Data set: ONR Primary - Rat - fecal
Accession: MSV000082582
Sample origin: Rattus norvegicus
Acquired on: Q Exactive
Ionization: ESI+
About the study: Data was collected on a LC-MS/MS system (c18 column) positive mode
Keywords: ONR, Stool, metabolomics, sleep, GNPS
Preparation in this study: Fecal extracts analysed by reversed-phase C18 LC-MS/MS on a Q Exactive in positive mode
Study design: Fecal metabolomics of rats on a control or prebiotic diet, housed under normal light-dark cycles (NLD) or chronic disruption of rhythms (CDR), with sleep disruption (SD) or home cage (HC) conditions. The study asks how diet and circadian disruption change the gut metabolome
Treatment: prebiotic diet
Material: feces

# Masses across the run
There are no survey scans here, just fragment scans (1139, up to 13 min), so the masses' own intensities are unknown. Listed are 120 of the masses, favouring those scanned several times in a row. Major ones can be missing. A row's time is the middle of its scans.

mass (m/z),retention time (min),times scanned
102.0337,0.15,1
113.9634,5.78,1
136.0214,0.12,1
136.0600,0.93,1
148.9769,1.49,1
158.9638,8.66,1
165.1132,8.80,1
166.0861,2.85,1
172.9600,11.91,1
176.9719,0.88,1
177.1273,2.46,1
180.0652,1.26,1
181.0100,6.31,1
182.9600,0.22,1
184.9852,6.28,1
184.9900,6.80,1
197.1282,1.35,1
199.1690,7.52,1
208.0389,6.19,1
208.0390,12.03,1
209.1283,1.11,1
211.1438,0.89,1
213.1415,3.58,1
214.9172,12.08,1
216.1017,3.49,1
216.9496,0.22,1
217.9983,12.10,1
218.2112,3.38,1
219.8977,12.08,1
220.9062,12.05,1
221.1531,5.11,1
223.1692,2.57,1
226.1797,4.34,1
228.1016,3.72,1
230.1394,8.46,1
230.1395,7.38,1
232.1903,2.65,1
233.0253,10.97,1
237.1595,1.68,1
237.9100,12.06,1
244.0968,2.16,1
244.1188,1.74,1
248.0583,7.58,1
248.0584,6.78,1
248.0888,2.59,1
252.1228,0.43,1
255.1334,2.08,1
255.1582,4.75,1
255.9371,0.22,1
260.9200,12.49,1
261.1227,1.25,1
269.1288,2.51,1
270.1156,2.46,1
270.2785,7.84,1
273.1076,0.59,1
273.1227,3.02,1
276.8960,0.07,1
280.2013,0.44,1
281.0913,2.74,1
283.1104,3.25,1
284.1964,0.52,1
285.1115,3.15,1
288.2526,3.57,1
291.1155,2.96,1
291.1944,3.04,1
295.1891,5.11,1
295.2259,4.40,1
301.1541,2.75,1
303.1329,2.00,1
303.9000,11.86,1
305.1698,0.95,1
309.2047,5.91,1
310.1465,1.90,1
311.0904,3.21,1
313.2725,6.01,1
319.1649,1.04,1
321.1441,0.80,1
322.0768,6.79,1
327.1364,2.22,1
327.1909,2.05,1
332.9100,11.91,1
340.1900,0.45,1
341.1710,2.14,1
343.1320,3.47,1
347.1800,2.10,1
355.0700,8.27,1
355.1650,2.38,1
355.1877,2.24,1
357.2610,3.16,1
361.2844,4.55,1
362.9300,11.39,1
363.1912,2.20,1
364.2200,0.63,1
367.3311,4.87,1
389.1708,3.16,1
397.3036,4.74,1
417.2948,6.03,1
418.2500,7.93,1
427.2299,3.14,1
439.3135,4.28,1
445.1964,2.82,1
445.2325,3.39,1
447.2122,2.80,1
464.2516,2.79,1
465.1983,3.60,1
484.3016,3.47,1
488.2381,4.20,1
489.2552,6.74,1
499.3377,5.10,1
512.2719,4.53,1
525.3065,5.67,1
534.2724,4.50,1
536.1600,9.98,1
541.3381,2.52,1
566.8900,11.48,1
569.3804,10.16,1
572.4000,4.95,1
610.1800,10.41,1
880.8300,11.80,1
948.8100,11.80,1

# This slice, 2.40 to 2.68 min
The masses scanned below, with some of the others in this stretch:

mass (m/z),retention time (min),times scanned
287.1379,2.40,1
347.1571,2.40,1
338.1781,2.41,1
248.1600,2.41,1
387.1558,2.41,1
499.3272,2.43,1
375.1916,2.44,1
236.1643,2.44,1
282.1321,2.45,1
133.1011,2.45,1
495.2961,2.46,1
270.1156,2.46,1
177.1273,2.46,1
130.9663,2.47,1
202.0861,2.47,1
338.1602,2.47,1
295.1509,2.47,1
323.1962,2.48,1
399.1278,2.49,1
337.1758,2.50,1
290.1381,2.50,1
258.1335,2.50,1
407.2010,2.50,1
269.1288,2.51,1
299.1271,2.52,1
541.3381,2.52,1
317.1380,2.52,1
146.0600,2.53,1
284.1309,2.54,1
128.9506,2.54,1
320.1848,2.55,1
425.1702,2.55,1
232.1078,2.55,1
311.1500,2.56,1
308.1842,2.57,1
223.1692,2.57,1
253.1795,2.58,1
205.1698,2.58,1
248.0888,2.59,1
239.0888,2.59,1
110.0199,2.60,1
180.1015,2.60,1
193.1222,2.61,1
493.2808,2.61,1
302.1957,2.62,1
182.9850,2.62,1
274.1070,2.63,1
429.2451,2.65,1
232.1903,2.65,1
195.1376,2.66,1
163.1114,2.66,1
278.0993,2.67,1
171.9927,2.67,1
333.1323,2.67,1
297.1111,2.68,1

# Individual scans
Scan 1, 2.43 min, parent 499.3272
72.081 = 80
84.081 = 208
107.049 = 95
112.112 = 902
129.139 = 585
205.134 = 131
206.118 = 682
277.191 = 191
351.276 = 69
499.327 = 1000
Tentatively O=C(CCc1ccccc1O)NCCCNCCCCNCCCNC(=O)CCc1ccccc1O or a related isomer (C28H42N4O4, [M+H]+). Estimated probability 0.51. Class: Phenols.
Peaks: m/z 72.081 C4H10N+ | m/z 84.081 C5H10N+ | m/z 107.049 C7H7O+ | m/z 112.112 C7H14N+ | m/z 129.139 C7H17N2+ | m/z 205.134 C12H17N2O+ | m/z 206.118 C12H16NO2+ | m/z 277.191 C16H25N2O2+ | m/z 351.276 C19H35N4O2+ | m/z 499.327 C28H43N4O4+ (precursor)
Possible structures for C28H42N4O4 [M+H]+ (probability): O=C(CCc1ccccc1O)NCCCNCCCCNCCCNC(=O)CCc1ccccc1O, p=17% | NCCCNCCCCN(CCCNC(=O)CCc1ccc(O)cc1)C(=O)CCc1ccc(O)cc1 (in silico), p=7% | O=C(CCc1ccc(O)cc1)NCCCNCCCCNCCCNC(=O)CCc1ccc(O)cc1, p=4% | none of these, p=72%

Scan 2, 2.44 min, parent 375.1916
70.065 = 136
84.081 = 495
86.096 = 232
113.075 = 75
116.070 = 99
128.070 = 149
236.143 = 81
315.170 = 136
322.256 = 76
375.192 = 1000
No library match. Formula: undetermined. Mass differences fit C2H4O2 to 315.170. By mass alone: 116.070 C5H10NO2+, 86.096 C5H12N+, 84.081 C5H10N+, 70.065 C4H8N+. Commonly read as 86.096 (leucine or isoleucine immonium), 84.081 (lysine or pipecolate immonium), 70.065 (proline immonium), though other structures fit.

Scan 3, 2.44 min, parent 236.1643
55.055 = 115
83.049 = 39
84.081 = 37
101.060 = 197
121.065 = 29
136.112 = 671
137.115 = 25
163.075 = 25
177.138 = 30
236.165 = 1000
Ion formula C14H22NO2+; adduct and structure open. Estimated probability 1.00.
Peaks: m/z 55.055 C4H7+ | m/z 83.049 C5H7O+ | m/z 84.081 C5H10N+ | m/z 101.060 C5H9O2+ | m/z 121.065 C8H9O+ | m/z 136.112 C9H14N+ | m/z 236.165 C14H22NO2+ (precursor)

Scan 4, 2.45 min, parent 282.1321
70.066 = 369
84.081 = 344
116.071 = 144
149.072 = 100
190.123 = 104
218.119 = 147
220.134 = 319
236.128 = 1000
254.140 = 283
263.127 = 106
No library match. Formula candidates: C14H20NO5+ 0.86. If right, neutral C14H19NO5, [M+H]+. If C14H20NO5+: fragment formulas: 254.140 C13H20NO4+, 236.128 C13H18NO3+, 218.119 C13H16NO2+, 190.123 C12H16NO+, 116.071 C5H10NO2+, 84.081 C5H10N+, 70.066 C4H8N+. Mass differences fit CH2O2 to 236.128.

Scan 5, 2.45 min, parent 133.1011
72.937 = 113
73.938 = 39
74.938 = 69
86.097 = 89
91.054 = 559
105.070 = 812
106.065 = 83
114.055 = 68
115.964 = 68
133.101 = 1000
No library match. Formula: undetermined. Mass differences fit C2H4 to 105.070, C3H6 to 91.054. By mass alone: 105.070 C8H9+, 91.054 C7H7+. Commonly read as 91.054 (benzyl or tropylium), though other structures fit.

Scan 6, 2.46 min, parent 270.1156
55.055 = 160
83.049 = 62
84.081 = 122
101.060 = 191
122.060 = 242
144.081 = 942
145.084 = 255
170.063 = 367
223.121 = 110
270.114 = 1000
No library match. Formula candidates: C13H20NO3S+ 0.58. If right, neutral C13H19NO3S, [M+H]+. If C13H20NO3S+: assigned ions: 170.063 C8H12NOS+, 144.081 C10H10N+, 122.060 C7H8NO+, 101.060 C5H9O2+, 84.081 C5H10N+, 83.049 C5H7O+, 55.055 C4H7+.

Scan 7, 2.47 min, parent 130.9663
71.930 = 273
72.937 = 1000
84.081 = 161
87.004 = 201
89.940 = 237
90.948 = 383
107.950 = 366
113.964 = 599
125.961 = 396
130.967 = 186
Reads as inorganic or metal-containing ion. Estimated probability 0.80.

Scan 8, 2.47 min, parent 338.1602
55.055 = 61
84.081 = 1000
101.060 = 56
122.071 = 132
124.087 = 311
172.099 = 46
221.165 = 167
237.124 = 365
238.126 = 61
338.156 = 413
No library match. Formula: undetermined. By mass alone: 124.087 C6H10N3+, 101.060 C5H9O2+, 84.081 C5H10N+, 55.055 C4H7+. Commonly read as 84.081 (lysine or pipecolate immonium), though other structures fit.

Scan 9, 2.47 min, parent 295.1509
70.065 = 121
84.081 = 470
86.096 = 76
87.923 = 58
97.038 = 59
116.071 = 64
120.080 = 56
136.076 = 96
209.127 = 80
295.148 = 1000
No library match. Formula: undetermined. By mass alone: 120.080 C8H10N+, 116.071 C5H10NO2+, 86.096 C5H12N+, 84.081 C5H10N+, 70.065 C4H8N+. Commonly read as 86.096 (leucine or isoleucine immonium), 84.081 (lysine or pipecolate immonium), 70.065 (proline immonium), though other structures fit.

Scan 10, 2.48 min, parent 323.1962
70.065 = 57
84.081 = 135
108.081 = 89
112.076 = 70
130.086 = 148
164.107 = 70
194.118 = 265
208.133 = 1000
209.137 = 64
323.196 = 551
Ion formula probably C17H27N2O4+. This spectrum alone may not be enough to confirm it. Estimated probability 0.59.
Peaks: m/z 70.065 C4H8N+ | m/z 84.081 C5H10N+ | m/z 108.081 C7H10N+ | m/z 112.076 C6H10NO+ | m/z 130.086 C6H12NO2+ | m/z 164.107 C10H14NO+ | m/z 194.118 C11H16NO2+ | m/z 208.133 C12H18NO2+ | m/z 323.196 C17H27N2O4+ (precursor)

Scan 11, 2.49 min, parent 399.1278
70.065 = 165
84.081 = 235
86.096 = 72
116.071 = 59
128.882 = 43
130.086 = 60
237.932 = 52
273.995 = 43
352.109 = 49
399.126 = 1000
Likely Riboflavin, Cc1cc2nc3c(=O)[nH]c(=O)nc-3n(CC(O)C(O)C(O)CO)c2cc1C (C17H20N4O6, [M+Na]+). This scan alone may not settle the call. Estimated probability 0.80.
Peaks: m/z 70.065 C4H8N+ | m/z 84.081 C5H10N+ | m/z 86.096 C5H12N+ | m/z 116.071 C5H10NO2+ | m/z 130.086 C6H12NO2+ | m/z 399.126 C17H20N4NaO6+ (precursor)
Possible structures for C17H20N4O6 [M+Na]+ (probability): Riboflavin, Cc1cc2nc3c(=O)[nH]c(=O)nc-3n(CC(O)C(O)C(O)CO)c2cc1C, p=80% | none of these, p=20%

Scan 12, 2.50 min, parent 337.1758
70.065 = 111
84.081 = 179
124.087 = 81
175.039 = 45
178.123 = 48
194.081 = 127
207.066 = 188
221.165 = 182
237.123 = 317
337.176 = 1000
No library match. Formula candidates: C17H25N2O5+ 0.29. By mass alone: 124.087 C6H10N3+, 84.081 C5H10N+, 70.065 C4H8N+. Commonly read as 84.081 (lysine or pipecolate immonium), 70.065 (proline immonium), though other structures fit.

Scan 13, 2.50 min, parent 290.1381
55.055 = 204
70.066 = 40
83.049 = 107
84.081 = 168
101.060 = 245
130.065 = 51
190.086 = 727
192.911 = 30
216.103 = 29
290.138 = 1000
Ion formula C16H20NO4+; adduct and structure open. Estimated probability 0.99.
Peaks: m/z 55.055 C4H7+ | m/z 70.066 C4H8N+ | m/z 83.049 C5H7O+ | m/z 84.081 C5H10N+ | m/z 101.060 C5H9O2+ | m/z 130.065 C9H8N+ | m/z 190.086 C11H12NO2+ | m/z 290.138 C16H20NO4+ (precursor)

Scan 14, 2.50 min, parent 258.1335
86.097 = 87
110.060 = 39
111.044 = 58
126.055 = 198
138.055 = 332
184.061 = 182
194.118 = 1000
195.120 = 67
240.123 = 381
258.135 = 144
Ion formula probably C12H20NO5+. This ion alone may not settle the call. Estimated probability 0.79.
Peaks: m/z 86.097 C5H12N+ | m/z 111.044 C6H7O2+ | m/z 126.055 C6H8NO2+ | m/z 138.055 C7H8NO2+ | m/z 184.061 C8H10NO4+ | m/z 194.118 C11H16NO2+ | m/z 240.123 C12H18NO4+ | m/z 258.135 C12H20NO5+ (precursor)

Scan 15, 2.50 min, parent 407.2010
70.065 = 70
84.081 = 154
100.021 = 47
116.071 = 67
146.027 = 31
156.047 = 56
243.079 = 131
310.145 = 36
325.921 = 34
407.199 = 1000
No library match. Formula: undetermined. By mass alone: 116.071 C5H10NO2+, 84.081 C5H10N+, 70.065 C4H8N+. Commonly read as 84.081 (lysine or pipecolate immonium), 70.065 (proline immonium), though other structures fit.

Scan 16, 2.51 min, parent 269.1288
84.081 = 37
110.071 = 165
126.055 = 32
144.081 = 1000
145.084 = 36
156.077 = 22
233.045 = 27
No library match. Formula candidates: C16H17N2O2+ 0.19. By mass alone: 144.081 C10H10N+.

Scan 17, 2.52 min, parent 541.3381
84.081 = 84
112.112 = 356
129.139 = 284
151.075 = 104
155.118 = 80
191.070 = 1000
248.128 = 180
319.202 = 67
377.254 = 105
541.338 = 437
Likely formula C30H44N4O5 ([M+H]+, ion C30H45N4O5+). Estimated probability 0.90.
Peaks: m/z 84.081 C5H10N+ | m/z 112.112 C7H14N+ | m/z 129.139 C7H17N2+ | m/z 151.075 C9H11O2+ | m/z 155.118 C8H15N2O+ | m/z 191.070 C11H11O3+ | m/z 248.128 C14H18NO3+ | m/z 319.202 C18H27N2O3+ | m/z 377.254 C20H33N4O3+ | m/z 541.338 C30H45N4O5+ (precursor)

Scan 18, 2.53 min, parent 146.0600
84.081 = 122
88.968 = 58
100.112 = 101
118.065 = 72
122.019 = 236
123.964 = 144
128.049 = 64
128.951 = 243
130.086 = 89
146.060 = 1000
Ion formula probably C9H8NO+.

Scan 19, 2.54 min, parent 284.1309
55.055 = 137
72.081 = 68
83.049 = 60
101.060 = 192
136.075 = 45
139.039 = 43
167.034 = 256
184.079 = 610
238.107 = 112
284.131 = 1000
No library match. Formula: undetermined. By mass alone: 83.049 C5H7O+, 72.081 C4H10N+, 55.055 C4H7+.

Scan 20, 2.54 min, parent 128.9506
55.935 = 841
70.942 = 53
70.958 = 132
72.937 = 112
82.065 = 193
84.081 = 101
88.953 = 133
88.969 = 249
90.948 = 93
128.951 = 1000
Reads as inorganic or metal-containing ion. Estimated probability 0.80.

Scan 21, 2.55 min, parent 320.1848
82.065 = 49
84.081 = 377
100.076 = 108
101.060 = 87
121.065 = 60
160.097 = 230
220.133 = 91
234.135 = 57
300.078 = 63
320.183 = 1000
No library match. Formula candidates: C18H26NO4+ 0.85. If C18H26NO4+: peaks explained: 220.133 C13H18NO2+, 160.097 C7H14NO3+, 121.065 C8H9O+, 101.060 C5H9O2+, 100.076 C5H10NO+, 84.081 C5H10N+, 82.065 C5H8N+.

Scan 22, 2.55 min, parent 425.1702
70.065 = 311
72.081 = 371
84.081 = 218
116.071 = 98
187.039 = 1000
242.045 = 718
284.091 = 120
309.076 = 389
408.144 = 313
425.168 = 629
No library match. Formula candidates: C23H25N2O6+ 0.74; C18H30N2NaO6S+ 0.19. If C23H25N2O6+: assigned ions: 408.144 C23H22NO6+, 309.076 C18H13O5+, 284.091 C16H14NO4+, 242.045 C13H8NO4+, 187.039 C11H7O3+, 116.071 C5H10NO2+, 84.081 C5H10N+, 72.081 C4H10N+, 70.065 C4H8N+. Mass differences fit NH3 to 408.144.

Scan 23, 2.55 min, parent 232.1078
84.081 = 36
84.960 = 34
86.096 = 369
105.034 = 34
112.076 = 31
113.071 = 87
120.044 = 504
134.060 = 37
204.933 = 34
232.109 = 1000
Ion formula probably C12H14N3O2+. This scan alone may not settle the call. Estimated probability 0.69.
Peaks: m/z 84.081 C5H10N+ | m/z 105.034 C7H5O+ | m/z 112.076 C6H10NO+ | m/z 113.071 C5H9N2O+ | m/z 120.044 C7H6NO+ | m/z 134.060 C8H8NO+ | m/z 232.109 C12H14N3O2+ (precursor)
Possible structures for C12H13N3O2 [M+H]+ (probability): Farampator, O=C(c1ccc2nonc2c1)N1CCCCC1, p=14% | none of these, p=86%

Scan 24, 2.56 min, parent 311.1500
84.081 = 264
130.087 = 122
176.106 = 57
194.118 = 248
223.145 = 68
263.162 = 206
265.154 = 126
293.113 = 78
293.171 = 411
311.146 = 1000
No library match. Formula: undetermined. By mass alone: 130.087 C6H12NO2+, 84.081 C5H10N+. Commonly read as 84.081 (lysine or pipecolate immonium), though other structures fit.

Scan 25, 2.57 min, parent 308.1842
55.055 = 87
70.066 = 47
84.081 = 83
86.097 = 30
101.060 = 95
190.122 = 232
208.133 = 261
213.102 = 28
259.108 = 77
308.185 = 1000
Ion formula probably C17H26NO4+. Estimated probability 0.77.
Peaks: m/z 55.055 C4H7+ | m/z 70.066 C4H8N+ | m/z 84.081 C5H10N+ | m/z 86.097 C5H12N+ | m/z 101.060 C5H9O2+ | m/z 190.122 C12H16NO+ | m/z 208.133 C12H18NO2+ | m/z 308.185 C17H26NO4+ (precursor)

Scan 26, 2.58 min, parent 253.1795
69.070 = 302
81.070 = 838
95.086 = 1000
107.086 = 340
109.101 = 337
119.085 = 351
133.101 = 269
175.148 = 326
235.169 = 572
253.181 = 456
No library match. Formula: undetermined. Mass differences fit H2O to 235.169. By mass alone: 133.101 C10H13+, 119.085 C9H11+, 109.101 C8H13+, 107.086 C8H11+, 95.086 C7H11+, 81.070 C6H9+, 69.070 C5H9+.

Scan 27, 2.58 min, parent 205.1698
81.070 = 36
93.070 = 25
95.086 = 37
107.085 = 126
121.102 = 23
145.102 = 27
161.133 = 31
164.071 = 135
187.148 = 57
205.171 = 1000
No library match. Formula: undetermined. By mass alone: 161.133 C12H17+, 145.102 C11H13+, 121.102 C9H13+, 107.085 C8H11+, 95.086 C7H11+, 93.070 C7H9+, 81.070 C6H9+.

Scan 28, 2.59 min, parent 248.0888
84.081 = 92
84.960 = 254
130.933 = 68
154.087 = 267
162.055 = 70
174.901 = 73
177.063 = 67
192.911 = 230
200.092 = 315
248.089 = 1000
Ion formula probably C11H15NNaO4+. This ion alone may not settle the call.

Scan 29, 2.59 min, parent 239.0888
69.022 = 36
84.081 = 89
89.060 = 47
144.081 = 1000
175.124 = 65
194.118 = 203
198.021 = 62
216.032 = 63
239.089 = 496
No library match. Formula: undetermined. By mass alone: 144.081 C10H10N+, 84.081 C5H10N+.

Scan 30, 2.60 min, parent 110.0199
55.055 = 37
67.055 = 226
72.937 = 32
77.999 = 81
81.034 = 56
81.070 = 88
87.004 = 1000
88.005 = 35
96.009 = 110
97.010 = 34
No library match. Formula: undetermined.

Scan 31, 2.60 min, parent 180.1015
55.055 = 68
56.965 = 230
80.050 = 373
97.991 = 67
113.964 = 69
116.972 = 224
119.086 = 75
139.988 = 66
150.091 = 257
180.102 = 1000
Ion formula probably C10H14NO2+. Estimated probability 0.57.
Peaks: m/z 55.055 C4H7+ | m/z 80.050 C5H6N+ | m/z 119.086 C9H11+ | m/z 150.091 C9H12NO+ | m/z 180.102 C10H14NO2+ (precursor)
Possible structures for C10H14NO2 [M]+ (probability): carboxybutylpyridinium, O=C(O)CCCC[n+]1ccccc1, p=22% | none of these, p=78%

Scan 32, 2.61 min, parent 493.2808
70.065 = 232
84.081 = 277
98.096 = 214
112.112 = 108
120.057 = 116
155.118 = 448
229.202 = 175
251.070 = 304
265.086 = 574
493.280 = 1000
Tentatively O=C1C2c3cc(ccc3OC2c2ccc(O)cc2)C2CC(O)=NCCCN1CCCCNCCCN2 or a related isomer (C28H36N4O4, [M+H]+). Estimated probability 0.51.
Peaks: m/z 70.065 C4H8N+ | m/z 84.081 C5H10N+ | m/z 98.096 C6H12N+ | m/z 112.112 C7H14N+ | m/z 120.057 C8H8O+• | m/z 155.118 C8H15N2O+ | m/z 229.202 C11H25N4O+ | m/z 251.070 C16H11O3+ | m/z 265.086 C17H13O3+ | m/z 493.280 C28H37N4O4+ (precursor)
Possible structures for C28H36N4O4 [M+H]+ (probability): O=C1C2c3cc(ccc3OC2c2ccc(O)cc2)C2CC(O)=NCCCN1CCCCNCCCN2, p=37% | O=C1CC2NCCCNCCCCN(CCCN1)C(=O)C=Cc1ccc(O)c(c1)Oc1ccc2cc1, p=6% | O=C1CC2NCCCCNCCCN(CCCN1)C(=O)C1c3cc2ccc3OC1c1ccc(O)cc1, p=4% | O=C1CC2NCCCNCCCCN(CCCN1)C(=O)C1c3c(cccc32)OC1c1ccc(O)cc1, p=4% | none of these, p=49%

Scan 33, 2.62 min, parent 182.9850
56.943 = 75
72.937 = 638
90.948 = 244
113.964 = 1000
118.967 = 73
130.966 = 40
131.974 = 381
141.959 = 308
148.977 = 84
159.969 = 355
Reads as inorganic or metal-containing ion. Estimated probability 0.80.

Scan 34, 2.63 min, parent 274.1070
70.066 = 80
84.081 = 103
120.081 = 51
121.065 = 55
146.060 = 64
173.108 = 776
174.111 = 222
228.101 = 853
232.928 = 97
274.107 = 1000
Ion formula probably C15H16NO4+.

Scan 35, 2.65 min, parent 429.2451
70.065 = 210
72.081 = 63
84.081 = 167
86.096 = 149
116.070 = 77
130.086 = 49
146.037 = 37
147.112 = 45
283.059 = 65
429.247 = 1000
Ion formula probably C18H33N6O6+. This spectrum alone may not be enough to confirm it. Estimated probability 0.56.
Peaks: m/z 70.065 C4H8N+ | m/z 72.081 C4H10N+ | m/z 84.081 C5H10N+ | m/z 86.096 C5H12N+ | m/z 116.070 C5H10NO2+ | m/z 130.086 C6H12NO2+ | m/z 147.112 C6H15N2O2+ | m/z 429.247 C18H33N6O6+ (precursor)

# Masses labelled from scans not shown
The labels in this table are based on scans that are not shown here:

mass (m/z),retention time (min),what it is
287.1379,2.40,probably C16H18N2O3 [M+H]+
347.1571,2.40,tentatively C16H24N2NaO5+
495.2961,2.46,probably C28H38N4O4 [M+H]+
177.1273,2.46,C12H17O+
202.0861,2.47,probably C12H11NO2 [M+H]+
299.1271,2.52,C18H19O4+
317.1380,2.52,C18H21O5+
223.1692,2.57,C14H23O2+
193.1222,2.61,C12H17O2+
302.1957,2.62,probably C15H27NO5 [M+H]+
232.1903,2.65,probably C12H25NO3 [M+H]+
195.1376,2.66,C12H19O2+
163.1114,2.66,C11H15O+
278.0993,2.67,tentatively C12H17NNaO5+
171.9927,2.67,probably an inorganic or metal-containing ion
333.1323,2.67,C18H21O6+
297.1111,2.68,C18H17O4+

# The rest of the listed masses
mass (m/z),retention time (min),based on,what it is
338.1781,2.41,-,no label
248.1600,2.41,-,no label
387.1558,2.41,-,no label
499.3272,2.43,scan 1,"tentatively O=C(CCc1ccccc1O)NCCCNCCCCNCCCNC(=O)CCc1ccccc1O or an isomer, C28H42N4O4 [M+H]+"
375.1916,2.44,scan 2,no label
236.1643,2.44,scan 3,C14H22NO2+
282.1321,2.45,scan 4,no label
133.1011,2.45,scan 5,no label
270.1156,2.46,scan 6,no label
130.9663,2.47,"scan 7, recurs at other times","probably an inorganic or metal-containing ion (perhaps background, or a peak's tail)"
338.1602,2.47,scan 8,no label
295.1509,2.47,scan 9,no label
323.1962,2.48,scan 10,tentatively C17H27N2O4+
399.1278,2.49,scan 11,"likely Riboflavin, C17H20N4O6 [M+Na]+"
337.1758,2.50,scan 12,no label
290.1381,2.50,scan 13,C16H20NO4+
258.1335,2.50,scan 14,tentatively C12H20NO5+
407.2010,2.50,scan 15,no label
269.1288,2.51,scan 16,no label
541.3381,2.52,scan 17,probably C30H44N4O5 [M+H]+
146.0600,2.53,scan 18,tentatively C9H8NO+
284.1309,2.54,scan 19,no label
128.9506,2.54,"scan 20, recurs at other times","probably an inorganic or metal-containing ion (perhaps background, or a peak's tail)"
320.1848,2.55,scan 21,no label
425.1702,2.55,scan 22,no label
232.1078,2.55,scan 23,tentatively C12H14N3O2+
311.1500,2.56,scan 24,no label
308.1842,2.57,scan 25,tentatively C17H26NO4+
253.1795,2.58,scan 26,no label
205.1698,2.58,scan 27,no label
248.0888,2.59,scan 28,tentatively C11H15NNaO4+
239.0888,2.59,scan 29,no label
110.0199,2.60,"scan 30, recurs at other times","no label (perhaps background, or a peak's tail)"
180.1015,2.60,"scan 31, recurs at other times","tentatively C10H14NO2+ (perhaps background, or a peak's tail)"
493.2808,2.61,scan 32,"tentatively O=C1C2c3cc(ccc3OC2c2ccc(O)cc2)C2CC(O)=NCCCN1CCCCNCCCN2 or an isomer, C28H36N4O4 [M+H]+"
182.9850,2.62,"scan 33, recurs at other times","probably an inorganic or metal-containing ion (perhaps background, or a peak's tail)"
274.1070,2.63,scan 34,tentatively C15H16NO4+
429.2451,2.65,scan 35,tentatively C18H33N6O6+